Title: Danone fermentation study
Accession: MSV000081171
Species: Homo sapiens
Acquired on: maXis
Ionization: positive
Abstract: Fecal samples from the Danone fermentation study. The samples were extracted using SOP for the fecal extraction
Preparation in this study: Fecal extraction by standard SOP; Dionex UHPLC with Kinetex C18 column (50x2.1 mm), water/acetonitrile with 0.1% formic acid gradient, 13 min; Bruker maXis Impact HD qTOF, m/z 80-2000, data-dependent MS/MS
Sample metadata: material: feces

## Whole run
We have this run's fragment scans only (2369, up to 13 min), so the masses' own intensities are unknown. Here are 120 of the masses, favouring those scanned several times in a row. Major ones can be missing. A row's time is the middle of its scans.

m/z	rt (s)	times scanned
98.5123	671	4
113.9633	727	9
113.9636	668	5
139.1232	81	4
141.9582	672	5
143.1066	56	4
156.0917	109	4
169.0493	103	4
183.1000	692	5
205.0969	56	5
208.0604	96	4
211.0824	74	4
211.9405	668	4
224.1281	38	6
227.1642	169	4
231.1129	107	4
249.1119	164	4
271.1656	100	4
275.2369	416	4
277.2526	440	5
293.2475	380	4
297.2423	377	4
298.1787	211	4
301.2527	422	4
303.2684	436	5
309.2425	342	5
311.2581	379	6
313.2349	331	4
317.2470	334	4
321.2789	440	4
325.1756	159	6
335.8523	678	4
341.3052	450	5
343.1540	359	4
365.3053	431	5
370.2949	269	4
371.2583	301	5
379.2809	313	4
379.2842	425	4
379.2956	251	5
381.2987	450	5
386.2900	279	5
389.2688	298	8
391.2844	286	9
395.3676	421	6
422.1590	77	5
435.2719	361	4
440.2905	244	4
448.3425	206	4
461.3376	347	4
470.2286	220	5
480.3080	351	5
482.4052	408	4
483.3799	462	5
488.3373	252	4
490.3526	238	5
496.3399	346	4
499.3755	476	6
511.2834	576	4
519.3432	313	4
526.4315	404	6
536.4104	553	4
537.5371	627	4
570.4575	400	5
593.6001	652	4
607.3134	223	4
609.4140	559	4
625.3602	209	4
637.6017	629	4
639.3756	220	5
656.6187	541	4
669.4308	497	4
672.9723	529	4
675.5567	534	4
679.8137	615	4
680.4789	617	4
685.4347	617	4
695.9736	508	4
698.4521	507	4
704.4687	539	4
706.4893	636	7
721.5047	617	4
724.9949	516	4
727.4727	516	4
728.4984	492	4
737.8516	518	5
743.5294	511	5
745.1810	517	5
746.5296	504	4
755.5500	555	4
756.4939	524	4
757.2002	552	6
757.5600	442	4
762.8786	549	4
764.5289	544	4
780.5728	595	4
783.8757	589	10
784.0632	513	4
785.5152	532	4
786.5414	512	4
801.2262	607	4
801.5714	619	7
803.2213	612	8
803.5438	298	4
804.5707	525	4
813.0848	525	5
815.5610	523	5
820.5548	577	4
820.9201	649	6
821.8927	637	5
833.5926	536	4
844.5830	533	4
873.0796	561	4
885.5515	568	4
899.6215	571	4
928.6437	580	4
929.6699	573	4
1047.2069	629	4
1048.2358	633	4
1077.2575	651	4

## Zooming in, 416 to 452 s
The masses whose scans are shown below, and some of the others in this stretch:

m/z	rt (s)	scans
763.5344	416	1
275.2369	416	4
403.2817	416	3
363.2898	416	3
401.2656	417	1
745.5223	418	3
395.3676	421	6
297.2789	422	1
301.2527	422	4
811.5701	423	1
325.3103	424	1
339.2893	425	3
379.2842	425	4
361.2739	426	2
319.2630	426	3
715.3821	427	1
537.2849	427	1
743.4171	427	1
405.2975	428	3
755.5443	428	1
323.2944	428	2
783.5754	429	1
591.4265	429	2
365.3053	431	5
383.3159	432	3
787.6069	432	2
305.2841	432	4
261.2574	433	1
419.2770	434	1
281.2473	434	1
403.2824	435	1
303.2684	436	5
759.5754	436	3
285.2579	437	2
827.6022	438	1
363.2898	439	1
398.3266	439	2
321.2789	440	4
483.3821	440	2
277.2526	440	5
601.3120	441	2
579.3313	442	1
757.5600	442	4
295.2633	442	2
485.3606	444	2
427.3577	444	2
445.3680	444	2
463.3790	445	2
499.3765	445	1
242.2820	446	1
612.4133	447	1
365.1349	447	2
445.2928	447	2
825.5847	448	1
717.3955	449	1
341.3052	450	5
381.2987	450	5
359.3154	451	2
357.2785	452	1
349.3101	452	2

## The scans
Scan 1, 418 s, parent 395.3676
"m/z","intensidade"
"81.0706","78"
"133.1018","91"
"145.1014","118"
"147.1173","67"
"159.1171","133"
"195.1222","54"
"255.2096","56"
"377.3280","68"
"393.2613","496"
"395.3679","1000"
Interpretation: Best ion formula, uncertain: C29H47+. This scan alone may not settle the call.

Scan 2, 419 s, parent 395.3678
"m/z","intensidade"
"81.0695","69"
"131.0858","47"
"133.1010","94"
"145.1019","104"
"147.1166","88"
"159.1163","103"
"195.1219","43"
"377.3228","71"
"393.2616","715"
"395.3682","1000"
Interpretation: Best ion formula, uncertain: C29H47+. This scan alone may not settle the call.

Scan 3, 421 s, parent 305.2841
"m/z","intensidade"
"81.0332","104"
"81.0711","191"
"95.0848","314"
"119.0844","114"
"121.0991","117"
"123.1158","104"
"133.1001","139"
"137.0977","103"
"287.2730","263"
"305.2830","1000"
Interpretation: The ion is C21H37O+. This scan alone may not settle the call.

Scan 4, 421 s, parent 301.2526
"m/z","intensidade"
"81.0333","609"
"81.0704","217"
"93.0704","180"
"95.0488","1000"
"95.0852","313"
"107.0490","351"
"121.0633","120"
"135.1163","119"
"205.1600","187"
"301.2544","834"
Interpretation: Tentative formulas, best first: C21H33O+ 0.79. Under C21H33O+: peaks explained: 135.1163 C10H15+, 107.0490 C7H7O+, 95.0852 C7H11+, 95.0488 C6H7O+, 93.0704 C7H9+, 81.0704 C6H9+, 81.0333 C5H5O+.

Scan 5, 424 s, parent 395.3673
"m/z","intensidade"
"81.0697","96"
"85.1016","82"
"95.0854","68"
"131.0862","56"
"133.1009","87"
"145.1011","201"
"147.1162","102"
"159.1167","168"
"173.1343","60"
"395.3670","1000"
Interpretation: Best ion formula, uncertain: C29H47+. Class: Steroids and steroid derivatives.
Assigned peaks: 81.0697 C6H9+; 85.1016 C6H13+; 95.0854 C7H11+; 131.0862 C10H11+; 133.1009 C10H13+; 145.1011 C11H13+; 147.1162 C11H15+; 159.1167 C12H15+; 395.3670 C29H47+ precursor
Ranked candidates: 0.19 Ikshusterol, CCC(CCC(C)C1CCC2C3C(O)C=C4CC(O)CCC4(C)C3CCC12C)C(C)C as [M+H-2H2O]+; 0.04 Stigmast-4-ene-3,6-diol, CCC(CCC(C)C1CCC2C3CC(O)C4=CC(O)CCC4(C)C3CCC12C)C(C)C as [M+H-2H2O]+; 0.04 CCC(CCC(C)C1CCC2C3C=CC4=CC=CCC4(C)C3CCC12C)C(C)C as [M+H]+; 0.73 not listed

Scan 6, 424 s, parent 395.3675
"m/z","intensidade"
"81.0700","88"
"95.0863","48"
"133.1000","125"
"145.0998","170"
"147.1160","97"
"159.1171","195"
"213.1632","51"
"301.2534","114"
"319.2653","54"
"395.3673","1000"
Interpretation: Best ion formula, uncertain: C29H47+.
Assigned peaks: 81.0700 C6H9+; 95.0863 C7H11+; 147.1160 C11H15+; 159.1171 C12H15+; 213.1632 C16H21+; 395.3673 C29H47+ precursor
Ranked candidates: 0.19 Ikshusterol, CCC(CCC(C)C1CCC2C3C(O)C=C4CC(O)CCC4(C)C3CCC12C)C(C)C as [M+H-2H2O]+; 0.04 Stigmast-4-ene-3,6-diol, CCC(CCC(C)C1CCC2C3CC(O)C4=CC(O)CCC4(C)C3CCC12C)C(C)C as [M+H-2H2O]+; 0.04 CCC(CCC(C)C1CCC2C3C=CC4=CC=CCC4(C)C3CCC12C)C(C)C as [M+H]+; 0.73 not listed

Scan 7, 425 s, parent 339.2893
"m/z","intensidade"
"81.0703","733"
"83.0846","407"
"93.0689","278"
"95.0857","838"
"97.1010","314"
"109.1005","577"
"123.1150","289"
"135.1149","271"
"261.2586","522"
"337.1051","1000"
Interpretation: The ion is C21H39O3+. Class: Glycerolipids.
Assigned peaks: 81.0703 C6H9+; 83.0846 C6H11+; 93.0689 C7H9+; 95.0857 C7H11+; 97.1010 C7H13+; 109.1005 C8H13+

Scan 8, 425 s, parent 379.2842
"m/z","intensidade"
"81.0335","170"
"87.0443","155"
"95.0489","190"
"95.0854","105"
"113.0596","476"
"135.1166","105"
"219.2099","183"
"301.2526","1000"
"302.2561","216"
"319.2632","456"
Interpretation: Tentatively Persenone A, CCCCCC=CCC=CCCCCCC=CC(=O)CC(O)COC(C)=O or a related isomer (C23H38O4, [M+H]+).
Assigned peaks: 81.0335 C5H5O+; 87.0443 C4H7O2+; 95.0489 C6H7O+; 95.0854 C7H11+; 113.0596 C6H9O2+; 135.1166 C10H15+; 219.2099 C16H27+; 301.2526 C21H33O+ (loss of C2H6O3); 319.2632 C21H35O2+ (loss of C2H4O2)

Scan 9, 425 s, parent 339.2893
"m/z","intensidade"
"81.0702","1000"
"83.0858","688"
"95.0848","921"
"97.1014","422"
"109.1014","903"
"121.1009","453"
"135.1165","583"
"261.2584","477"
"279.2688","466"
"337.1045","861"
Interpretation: The ion is C21H39O3+. Class: Glycerolipids.
Assigned peaks: 81.0702 C6H9+; 83.0858 C6H11+; 95.0848 C7H11+; 97.1014 C7H13+; 109.1014 C8H13+; 121.1009 C9H13+; 135.1165 C10H15+; 261.2584 C19H33+ (loss of C2H6O3); 279.2688 C19H35O+ (loss of C2H4O2)

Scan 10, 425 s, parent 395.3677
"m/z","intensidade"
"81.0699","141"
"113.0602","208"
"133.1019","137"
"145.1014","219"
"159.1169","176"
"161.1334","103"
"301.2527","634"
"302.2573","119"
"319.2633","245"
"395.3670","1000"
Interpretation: Best ion formula, uncertain: C29H47+. This scan alone may not settle the call.

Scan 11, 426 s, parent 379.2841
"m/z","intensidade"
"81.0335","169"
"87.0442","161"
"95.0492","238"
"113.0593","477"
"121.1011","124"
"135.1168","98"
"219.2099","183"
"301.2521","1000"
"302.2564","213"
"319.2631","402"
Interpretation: Tentatively Persenone A, CCCCCC=CCC=CCCCCCC=CC(=O)CC(O)COC(C)=O or a related isomer (C23H38O4, [M+H]+).
Assigned peaks: 81.0335 C5H5O+; 87.0442 C4H7O2+; 95.0492 C6H7O+; 113.0593 C6H9O2+; 121.1011 C9H13+; 135.1168 C10H15+; 219.2099 C16H27+; 301.2521 C21H33O+ (loss of C2H6O3); 319.2631 C21H35O2+ (loss of C2H4O2)

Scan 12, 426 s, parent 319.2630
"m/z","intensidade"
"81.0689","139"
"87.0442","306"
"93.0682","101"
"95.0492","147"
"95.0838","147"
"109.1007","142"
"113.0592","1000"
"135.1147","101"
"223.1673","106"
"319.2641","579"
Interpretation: The ion is C21H35O2+.
Assigned peaks: 81.0689 C6H9+; 87.0442 C4H7O2+; 95.0492 C6H7O+; 109.1007 C8H13+; 113.0592 C6H9O2+; 319.2641 C21H35O2+ precursor

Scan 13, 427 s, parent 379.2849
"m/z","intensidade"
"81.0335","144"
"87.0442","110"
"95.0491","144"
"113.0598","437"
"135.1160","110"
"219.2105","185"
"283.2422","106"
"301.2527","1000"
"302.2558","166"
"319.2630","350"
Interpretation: Tentatively Persenone A, CCCCCC=CCC=CCCCCCC=CC(=O)CC(O)COC(C)=O or a related isomer (C23H38O4, [M+H]+).
Assigned peaks: 81.0335 C5H5O+; 87.0442 C4H7O2+; 95.0491 C6H7O+; 113.0598 C6H9O2+; 135.1160 C10H15+; 219.2105 C16H27+; 283.2422 C21H31+; 301.2527 C21H33O+ (loss of C2H6O3); 319.2630 C21H35O2+ (loss of C2H4O2)

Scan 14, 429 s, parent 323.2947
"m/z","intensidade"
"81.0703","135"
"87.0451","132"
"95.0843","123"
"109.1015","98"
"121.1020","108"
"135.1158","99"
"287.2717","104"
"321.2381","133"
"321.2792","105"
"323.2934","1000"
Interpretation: The ion is C21H39O2+. This scan alone may not settle the call.

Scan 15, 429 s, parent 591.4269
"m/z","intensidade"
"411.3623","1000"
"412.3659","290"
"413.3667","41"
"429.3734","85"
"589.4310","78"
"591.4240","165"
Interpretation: Likely formula C35H58O7 ([M+H]+, ion C35H59O7+).
Assigned peaks: 411.3623 C29H47O+; 429.3734 C29H49O2+; 591.4240 C35H59O7+ precursor
Ranked candidates for C35H58O7 [M+H]+: 0.47 CCC(CCC(C)C1CCC2C3C(=O)C=C4CC(OC5OC(CO)C(O)C(O)C5O)CCC4(C)C3CCC12C)C(C)C; 0.53 not listed

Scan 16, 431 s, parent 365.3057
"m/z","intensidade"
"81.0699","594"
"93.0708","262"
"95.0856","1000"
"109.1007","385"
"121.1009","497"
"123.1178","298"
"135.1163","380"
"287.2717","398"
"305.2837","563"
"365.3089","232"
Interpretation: The ion is C23H41O3+.
Assigned peaks: 81.0699 C6H9+; 95.0856 C7H11+; 109.1007 C8H13+; 121.1009 C9H13+; 135.1163 C10H15+; 305.2837 C21H37O+ (loss of C2H4O2); 365.3089 C23H41O3+ precursor

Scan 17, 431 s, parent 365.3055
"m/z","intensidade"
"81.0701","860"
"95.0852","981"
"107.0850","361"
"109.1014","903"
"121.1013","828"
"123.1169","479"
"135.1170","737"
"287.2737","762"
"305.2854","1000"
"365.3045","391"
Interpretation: The ion is C23H41O3+.
Assigned peaks: 81.0701 C6H9+; 95.0852 C7H11+; 107.0850 C8H11+; 109.1014 C8H13+; 121.1013 C9H13+; 123.1169 C9H15+; 135.1170 C10H15+; 287.2737 C21H35+ (loss of C2H6O3); 365.3045 C23H41O3+ precursor

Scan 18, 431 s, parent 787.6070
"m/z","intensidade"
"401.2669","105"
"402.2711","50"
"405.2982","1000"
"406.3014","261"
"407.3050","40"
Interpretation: Likely formula C23H42O4 ([2M+Na]+, ion C46H84NaO8+). Class: Fatty Acyls. This ion alone may not settle the call.

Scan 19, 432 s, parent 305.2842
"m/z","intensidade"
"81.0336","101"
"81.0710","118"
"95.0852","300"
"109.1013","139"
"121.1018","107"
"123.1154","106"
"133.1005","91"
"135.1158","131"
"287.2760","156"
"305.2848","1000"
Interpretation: The ion is C21H37O+.
Assigned peaks: 81.0336 C5H5O+; 95.0852 C7H11+; 109.1013 C8H13+; 121.1018 C9H13+; 133.1005 C10H13+; 135.1158 C10H15+; 305.2848 C21H37O+ precursor

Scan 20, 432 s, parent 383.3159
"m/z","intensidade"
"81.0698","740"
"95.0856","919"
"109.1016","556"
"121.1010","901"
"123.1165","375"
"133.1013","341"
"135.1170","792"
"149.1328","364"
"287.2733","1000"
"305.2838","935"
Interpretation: Comes out with scan 18, and the two masses fit one molecule, C23H42O4, as [2M+Na]+ there and [M+H]+ here. So this ion is probably C23H43O4+.
Assigned peaks: 81.0698 C6H9+; 95.0856 C7H11+; 109.1016 C8H13+; 121.1010 C9H13+; 123.1165 C9H15+; 133.1013 C10H13+; 135.1170 C10H15+; 149.1328 C11H17+; 287.2733 C21H35+; 305.2838 C21H37O+ (loss of C2H6O3)
Ranked candidates for C23H42O4 [M+H]+: 0.37 2,4-dihydroxyhenicosa-12,15-dienyl acetate, CCCCCC=CCC=CCCCCCCCC(O)CC(O)COC(C)=O; 0.63 not listed

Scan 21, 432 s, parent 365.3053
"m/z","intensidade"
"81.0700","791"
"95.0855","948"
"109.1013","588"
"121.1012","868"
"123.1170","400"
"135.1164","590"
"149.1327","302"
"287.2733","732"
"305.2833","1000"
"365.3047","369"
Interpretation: Appears at about the same time as scan 18, and the two masses fit one molecule, C23H42O4, as [2M+Na]+ there and [M+H-H2O]+ here. So this ion is probably C23H41O3+.
Assigned peaks: 81.0700 C6H9+; 95.0855 C7H11+; 109.1013 C8H13+; 121.1012 C9H13+; 123.1170 C9H15+; 135.1164 C10H15+; 149.1327 C11H17+; 287.2733 C21H35+ (loss of C2H6O3); 305.2833 C21H37O+ (loss of C2H4O2); 365.3047 C23H41O3+ precursor

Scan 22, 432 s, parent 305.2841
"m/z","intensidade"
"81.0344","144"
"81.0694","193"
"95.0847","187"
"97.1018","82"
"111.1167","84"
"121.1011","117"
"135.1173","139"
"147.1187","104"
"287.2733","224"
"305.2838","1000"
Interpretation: The ion is C21H37O+.
Assigned peaks: 81.0694 C6H9+; 95.0847 C7H11+; 97.1018 C7H13+; 111.1167 C8H15+; 121.1011 C9H13+; 135.1173 C10H15+; 287.2733 C21H35+ (loss of H2O); 305.2838 C21H37O+ precursor

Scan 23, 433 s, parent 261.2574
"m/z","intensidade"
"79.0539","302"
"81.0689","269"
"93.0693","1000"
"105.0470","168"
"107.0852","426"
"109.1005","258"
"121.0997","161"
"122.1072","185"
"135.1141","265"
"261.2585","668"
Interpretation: The ion is C19H33+.
Assigned peaks: 79.0539 C6H7+; 81.0689 C6H9+; 93.0693 C7H9+; 107.0852 C8H11+; 109.1005 C8H13+; 261.2585 C19H33+ precursor

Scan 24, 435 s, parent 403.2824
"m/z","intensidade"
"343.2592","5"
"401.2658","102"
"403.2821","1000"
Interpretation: Best ion formula, uncertain: C23H40NaO4+. This scan alone may not settle the call.

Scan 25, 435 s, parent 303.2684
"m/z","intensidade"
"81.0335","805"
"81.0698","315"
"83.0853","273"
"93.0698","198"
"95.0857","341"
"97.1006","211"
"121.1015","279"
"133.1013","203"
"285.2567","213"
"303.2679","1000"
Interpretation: The ion is C21H35O+.
Assigned peaks: 81.0335 C5H5O+; 81.0698 C6H9+; 83.0853 C6H11+; 93.0698 C7H9+; 95.0857 C7H11+; 97.1006 C7H13+; 121.1015 C9H13+; 133.1013 C10H13+; 285.2567 C21H33+ (loss of H2O); 303.2679 C21H35O+ precursor

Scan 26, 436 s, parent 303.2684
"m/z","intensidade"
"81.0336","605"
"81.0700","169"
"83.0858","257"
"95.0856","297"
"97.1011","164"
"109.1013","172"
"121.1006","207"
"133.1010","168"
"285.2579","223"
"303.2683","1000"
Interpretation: The ion is C21H35O+.
Assigned peaks: 81.0336 C5H5O+; 81.0700 C6H9+; 83.0858 C6H11+; 95.0856 C7H11+; 97.1011 C7H13+; 109.1013 C8H13+; 121.1006 C9H13+; 133.1010 C10H13+; 285.2579 C21H33+ (loss of H2O); 303.2683 C21H35O+ precursor

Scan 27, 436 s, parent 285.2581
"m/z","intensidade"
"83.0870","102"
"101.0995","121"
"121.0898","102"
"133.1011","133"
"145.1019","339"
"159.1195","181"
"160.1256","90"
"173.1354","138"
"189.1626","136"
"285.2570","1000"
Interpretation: Best ion formula, uncertain: C21H33+.

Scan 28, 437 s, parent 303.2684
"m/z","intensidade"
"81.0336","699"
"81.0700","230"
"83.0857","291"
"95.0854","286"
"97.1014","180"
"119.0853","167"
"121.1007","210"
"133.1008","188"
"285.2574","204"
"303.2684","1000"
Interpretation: The ion is C21H35O+.
Assigned peaks: 81.0336 C5H5O+; 81.0700 C6H9+; 83.0857 C6H11+; 95.0854 C7H11+; 97.1014 C7H13+; 119.0853 C9H11+; 121.1007 C9H13+; 133.1008 C10H13+; 285.2574 C21H33+ (loss of H2O); 303.2684 C21H35O+ precursor

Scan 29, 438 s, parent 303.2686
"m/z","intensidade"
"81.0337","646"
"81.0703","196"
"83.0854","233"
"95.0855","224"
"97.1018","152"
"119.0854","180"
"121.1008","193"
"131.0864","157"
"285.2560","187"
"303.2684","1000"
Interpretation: The ion is C21H35O+.
Assigned peaks: 81.0337 C5H5O+; 81.0703 C6H9+; 83.0854 C6H11+; 95.0855 C7H11+; 97.1018 C7H13+; 119.0854 C9H11+; 121.1008 C9H13+; 303.2684 C21H35O+ precursor
Ranked candidates for C21H34O [M+H]+: 0.11 2-[(8Z,11Z)-heptadeca-8,11-dienyl]furan, CCCCCC=CCC=CCCCCCCCc1ccco1; 0.89 not listed

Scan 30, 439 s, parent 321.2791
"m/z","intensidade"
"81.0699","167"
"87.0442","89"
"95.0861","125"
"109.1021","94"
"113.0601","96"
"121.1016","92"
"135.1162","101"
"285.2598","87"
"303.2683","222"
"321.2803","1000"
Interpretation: Tentatively the lipid FA 21:3 (C21H36O2, [M+H]+).
Assigned peaks: 81.0699 C6H9+; 87.0442 C4H7O2+; 95.0861 C7H11+; 113.0601 C6H9O2+; 121.1016 C9H13+; 135.1162 C10H15+; 303.2683 C21H35O+ (loss of H2O); 321.2803 C21H37O2+ precursor

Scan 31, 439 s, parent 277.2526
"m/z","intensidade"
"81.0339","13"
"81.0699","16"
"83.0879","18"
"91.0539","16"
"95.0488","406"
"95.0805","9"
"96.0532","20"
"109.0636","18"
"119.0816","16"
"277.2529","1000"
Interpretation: The ion is C19H33O+.
Assigned peaks: 95.0488 C6H7O+; 277.2529 C19H33O+ precursor
Ranked candidates for C19H32O [M+H]+: 0.11 2-pentadec-14-enylfuran, C=CCCCCCCCCCCCCCc1ccco1; 0.89 not listed

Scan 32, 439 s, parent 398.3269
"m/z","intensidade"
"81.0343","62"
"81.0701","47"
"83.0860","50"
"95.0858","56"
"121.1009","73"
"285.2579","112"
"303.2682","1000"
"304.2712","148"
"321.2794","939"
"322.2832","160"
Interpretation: Level 3: related to the [M+NH4]+ ion of 1-Naphthalenepentanoic acid, decahydro-5-(methoxycarbonyl)-beta,5,8a-trimethyl-2-methylene-, C=C1CCC2C(C)(C(=O)OC)CCCC2(C)C1CCC(C)CC(=O)O, with +C2H6 (+30.0470 Da). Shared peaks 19, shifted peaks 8. So [M+NH4]+ of C23H40O4. Treat the relationship as a lead only.
Assigned peaks: 81.0701 C6H9+; 83.0860 C6H11+; 95.0858 C7H11+; 121.1009 C9H13+; 285.2579 C21H33+; 303.2682 C21H35O+; 321.2794 C21H37O2+ (loss of C2H7NO2)

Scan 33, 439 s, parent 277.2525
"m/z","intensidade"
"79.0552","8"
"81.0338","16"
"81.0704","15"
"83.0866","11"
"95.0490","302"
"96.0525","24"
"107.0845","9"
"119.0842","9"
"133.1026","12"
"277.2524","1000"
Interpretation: The ion is C19H33O+.
Assigned peaks: 81.0338 C5H5O+; 81.0704 C6H9+; 95.0490 C6H7O+; 277.2524 C19H33O+ precursor
Ranked candidates for C19H32O [M+H]+: 0.11 2-pentadec-14-enylfuran, C=CCCCCCCCCCCCCCc1ccco1; 0.89 not listed

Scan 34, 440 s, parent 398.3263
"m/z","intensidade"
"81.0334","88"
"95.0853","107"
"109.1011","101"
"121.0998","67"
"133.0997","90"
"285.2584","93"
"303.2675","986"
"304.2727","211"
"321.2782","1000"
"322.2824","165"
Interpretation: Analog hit: 1-Naphthalenepentanoic acid, decahydro-5-(methoxycarbonyl)-beta,5,8a-trimethyl-2-methylene- | C=C1CCC2C(C)(C(=O)OC)CCCC2(C)C1CCC(C)CC(=O)O | [M+NH4]+ | delta +30.0470 | +C2H6. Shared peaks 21, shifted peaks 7. Ion C23H44NO4+, neutral C23H40O4. The formula is firmer than the structure.
Assigned peaks: 95.0853 C7H11+; 109.1011 C8H13+; 285.2584 C21H33+; 303.2675 C21H35O+; 321.2782 C21H37O2+ (loss of C2H7NO2)

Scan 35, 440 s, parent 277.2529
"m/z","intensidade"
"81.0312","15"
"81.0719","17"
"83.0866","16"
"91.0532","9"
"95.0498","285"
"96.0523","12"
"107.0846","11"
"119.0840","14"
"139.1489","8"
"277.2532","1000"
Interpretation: The ion is C19H33O+. This scan alone may not settle the call.
Assigned peaks: 95.0498 C6H7O+; 277.2532 C19H33O+ precursor

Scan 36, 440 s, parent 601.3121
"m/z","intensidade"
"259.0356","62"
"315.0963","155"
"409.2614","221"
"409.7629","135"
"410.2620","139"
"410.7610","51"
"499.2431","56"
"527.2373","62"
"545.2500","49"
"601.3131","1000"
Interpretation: Likely formula C28H51O10P ([M+Na]+, ion C28H51NaO10P+). This scan alone may not settle the call.
Assigned peaks: 315.0963 C12H21NaO6P+; 499.2431 C23H41NaO8P+; 527.2373 C24H41NaO9P+ (loss of C4H10O); 545.2500 C24H43NaO10P+ (loss of C4H8); 601.3131 C28H51NaO10P+ precursor

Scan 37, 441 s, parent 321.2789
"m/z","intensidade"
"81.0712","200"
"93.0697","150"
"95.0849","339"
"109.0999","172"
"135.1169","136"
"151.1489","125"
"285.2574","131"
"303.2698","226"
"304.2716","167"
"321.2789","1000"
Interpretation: The ion is C21H37O2+. This scan alone may not settle the call.

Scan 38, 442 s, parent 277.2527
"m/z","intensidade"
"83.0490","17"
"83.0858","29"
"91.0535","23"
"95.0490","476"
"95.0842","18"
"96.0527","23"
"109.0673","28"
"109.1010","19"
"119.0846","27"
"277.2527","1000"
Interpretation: The ion is C19H33O+. This scan alone may not settle the call.
Assigned peaks: 83.0858 C6H11+; 91.0535 C7H7+; 95.0490 C6H7O+; 109.1010 C8H13+; 119.0846 C9H11+; 277.2527 C19H33O+ precursor
Ranked candidates for C19H32O [M+H]+: 0.08 nonadeca-10,13,16-trien-2-one, CCC=CCC=CCC=CCCCCCCCC(C)=O; 0.05 2-[(E)-pentadec-1-enyl]furan, CCCCCCCCCCCCCC=Cc1ccco1; 0.87 not listed

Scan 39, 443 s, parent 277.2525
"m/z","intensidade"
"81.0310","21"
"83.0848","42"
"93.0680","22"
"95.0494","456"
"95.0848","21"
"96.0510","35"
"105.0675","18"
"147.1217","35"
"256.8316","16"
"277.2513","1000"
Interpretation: The ion is C19H33O+. This scan alone may not settle the call.
Assigned peaks: 83.0848 C6H11+; 95.0494 C6H7O+; 95.0848 C7H11+; 277.2513 C19H33O+ precursor
Ranked candidates for C19H32O [M+H]+: 0.29 5alpha-Androstan-3beta-ol, CC12CCCC1C1CCC3CC(O)CCC3(C)C1CC2; 0.06 nonadeca-10,13,16-trien-2-one, CCC=CCC=CCC=CCCCCCCCC(C)=O; 0.65 not listed

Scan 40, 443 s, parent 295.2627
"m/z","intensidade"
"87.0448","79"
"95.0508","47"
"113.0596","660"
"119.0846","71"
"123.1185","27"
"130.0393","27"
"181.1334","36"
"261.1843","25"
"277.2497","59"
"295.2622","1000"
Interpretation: Best ion formula, uncertain: C19H35O2+. This scan alone may not settle the call.
Assigned peaks: 87.0448 C4H7O2+; 113.0596 C6H9O2+; 119.0846 C9H11+; 295.2622 C19H35O2+ precursor
Ranked candidates for C19H34O2 [M+H]+: 0.05 tridecyl (E)-3-cyclopropylprop-2-enoate, CCCCCCCCCCCCCOC(=O)C=CC1CC1; 0.05 propan-2-yl 3,7,10,11-tetramethyldodeca-2,4-dienoate, CC(C=CCC(C)CCC(C)C(C)C)=CC(=O)OC(C)C; 0.05 2-methylpropyl (2E,4E)-3,7,11-trimethyldodeca-2,4-dienoate, CC(C=CCC(C)CCCC(C)C)=CC(=O)OCC(C)C; 0.04 butan-2-yl (2E,4E)-3,7,11-trimethyldodeca-2,4-dienoate, CCC(C)OC(=O)C=C(C)C=CCC(C)CCCC(C)C; 0.04 tridecyl (2E,4E)-hexa-2,4-dienoate, CC=CC=CC(=O)OCCCCCCCCCCCCC; 0.77 not listed

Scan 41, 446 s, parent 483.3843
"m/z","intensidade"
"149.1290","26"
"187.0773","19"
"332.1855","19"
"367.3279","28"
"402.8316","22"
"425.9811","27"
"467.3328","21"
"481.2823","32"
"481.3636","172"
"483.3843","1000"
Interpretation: Best ion formula, uncertain: C32H51O3+. This scan alone may not settle the call.

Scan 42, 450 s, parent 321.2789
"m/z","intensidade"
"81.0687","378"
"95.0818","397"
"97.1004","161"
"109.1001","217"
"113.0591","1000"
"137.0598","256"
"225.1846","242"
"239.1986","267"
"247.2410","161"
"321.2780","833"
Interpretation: The ion is C21H37O2+.
Assigned peaks: 97.1004 C7H13+; 109.1001 C8H13+; 113.0591 C6H9O2+; 137.0598 C8H9O2+; 225.1846 C14H25O2+ (loss of C7H12); 247.2410 C18H31+ (loss of C3H6O2); 321.2780 C21H37O2+ precursor
Ranked candidates for C21H36O2 [M+H]+: 0.36 pregnanediol, CC(O)C1CCC2C3CCC4CC(O)CCC4(C)C3CCC12C; 0.08 bolasterone m, CC1CC2CC(O)CCC2(C)C2CCC3(C)C(CCC3(C)O)C12; 0.56 not listed

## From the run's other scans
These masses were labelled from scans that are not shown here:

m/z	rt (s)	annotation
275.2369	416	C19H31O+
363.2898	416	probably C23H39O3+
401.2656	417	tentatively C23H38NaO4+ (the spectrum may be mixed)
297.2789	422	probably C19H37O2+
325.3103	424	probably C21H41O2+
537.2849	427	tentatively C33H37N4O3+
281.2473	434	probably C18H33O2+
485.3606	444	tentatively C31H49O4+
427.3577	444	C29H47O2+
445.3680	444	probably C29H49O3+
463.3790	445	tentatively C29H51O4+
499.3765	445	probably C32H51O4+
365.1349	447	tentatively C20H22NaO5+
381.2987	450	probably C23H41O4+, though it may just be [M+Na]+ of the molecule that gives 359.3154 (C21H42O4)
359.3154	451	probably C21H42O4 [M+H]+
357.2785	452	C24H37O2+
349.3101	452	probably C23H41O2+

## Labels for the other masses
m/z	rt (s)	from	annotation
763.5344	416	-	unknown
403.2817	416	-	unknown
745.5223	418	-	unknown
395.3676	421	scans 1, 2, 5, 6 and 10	tentatively C29H47+
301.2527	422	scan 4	unknown
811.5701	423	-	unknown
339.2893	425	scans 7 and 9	C21H39O3+
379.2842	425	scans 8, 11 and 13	tentatively Persenone A or an isomer, C23H38O4 [M+H]+
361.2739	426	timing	probably [M+H-H2O]+ of the molecule that gives 379.2842 (tentatively Persenone A or an isomer)
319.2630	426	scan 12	C21H35O2+
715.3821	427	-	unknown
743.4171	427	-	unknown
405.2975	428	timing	probably [M+Na]+ of the molecule that gives 383.3159 (C23H42O4)
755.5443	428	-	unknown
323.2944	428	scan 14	probably C21H39O2+
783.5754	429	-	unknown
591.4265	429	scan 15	probably C35H58O7 [M+H]+
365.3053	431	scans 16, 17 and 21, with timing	probably [M+H-H2O]+ of the molecule that gives 383.3159 (C23H42O4)
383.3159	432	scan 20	probably C23H42O4 [M+H]+
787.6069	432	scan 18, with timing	probably [2M+Na]+ of the molecule that gives 383.3159 (C23H42O4)
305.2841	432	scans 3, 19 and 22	probably C21H37O+
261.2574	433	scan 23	C19H33+
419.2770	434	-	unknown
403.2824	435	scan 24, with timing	probably [M+Na]+ of the molecule that gives 398.3266 (C23H40O4)
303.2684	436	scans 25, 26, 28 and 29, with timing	probably [M+H-H2O]+ of the molecule that gives 321.2789 (tentatively FA 21:3)
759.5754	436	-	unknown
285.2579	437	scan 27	tentatively C21H33+
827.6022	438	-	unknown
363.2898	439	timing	probably [M+H-H2O]+ of the molecule that gives 398.3266 (C23H40O4)
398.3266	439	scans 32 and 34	probably C23H40O4 [M+NH4]+
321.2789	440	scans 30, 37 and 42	tentatively FA 21:3, C21H36O2 [M+H]+
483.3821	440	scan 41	tentatively C32H51O3+
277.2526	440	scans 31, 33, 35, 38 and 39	C19H33O+
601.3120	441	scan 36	probably C28H51O10P [M+Na]+
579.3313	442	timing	probably [M+H]+ of the molecule that gives 601.3120 (C28H51O10P)
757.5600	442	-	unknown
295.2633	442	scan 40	tentatively C19H35O2+
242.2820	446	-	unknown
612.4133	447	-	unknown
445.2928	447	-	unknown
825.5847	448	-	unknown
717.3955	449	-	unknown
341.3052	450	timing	probably [M+H-H2O]+ of the molecule that gives 359.3154 (C21H42O4)

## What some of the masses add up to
- At 425 s, 2 masses probably come from one molecule, tentatively Persenone A or an isomer (C23H38O4): 379.2842 [M+H]+ and 361.2739 [M+H-H2O]+.
- At 432 s, 4 masses probably come from one molecule, C23H42O4: 383.3159 [M+H]+, 405.2975 [M+Na]+, 365.3053 [M+H-H2O]+ and 787.6069 [2M+Na]+.
- At 439 s, 3 masses probably come from one molecule, C23H40O4: 398.3266 [M+NH4]+, 403.2824 [M+Na]+ and 363.2898 [M+H-H2O]+.
- At 440 s, 2 masses probably come from one molecule, tentatively FA 21:3 (C21H36O2): 321.2789 [M+H]+ and 303.2684 [M+H-H2O]+.
- At 441 s, 2 masses probably come from one molecule, C28H51O10P: 601.3120 [M+Na]+ and 579.3313 [M+H]+.
- At 451 s, 2 masses probably come from one molecule, C21H42O4: 359.3154 [M+H]+ and 341.3052 [M+H-H2O]+.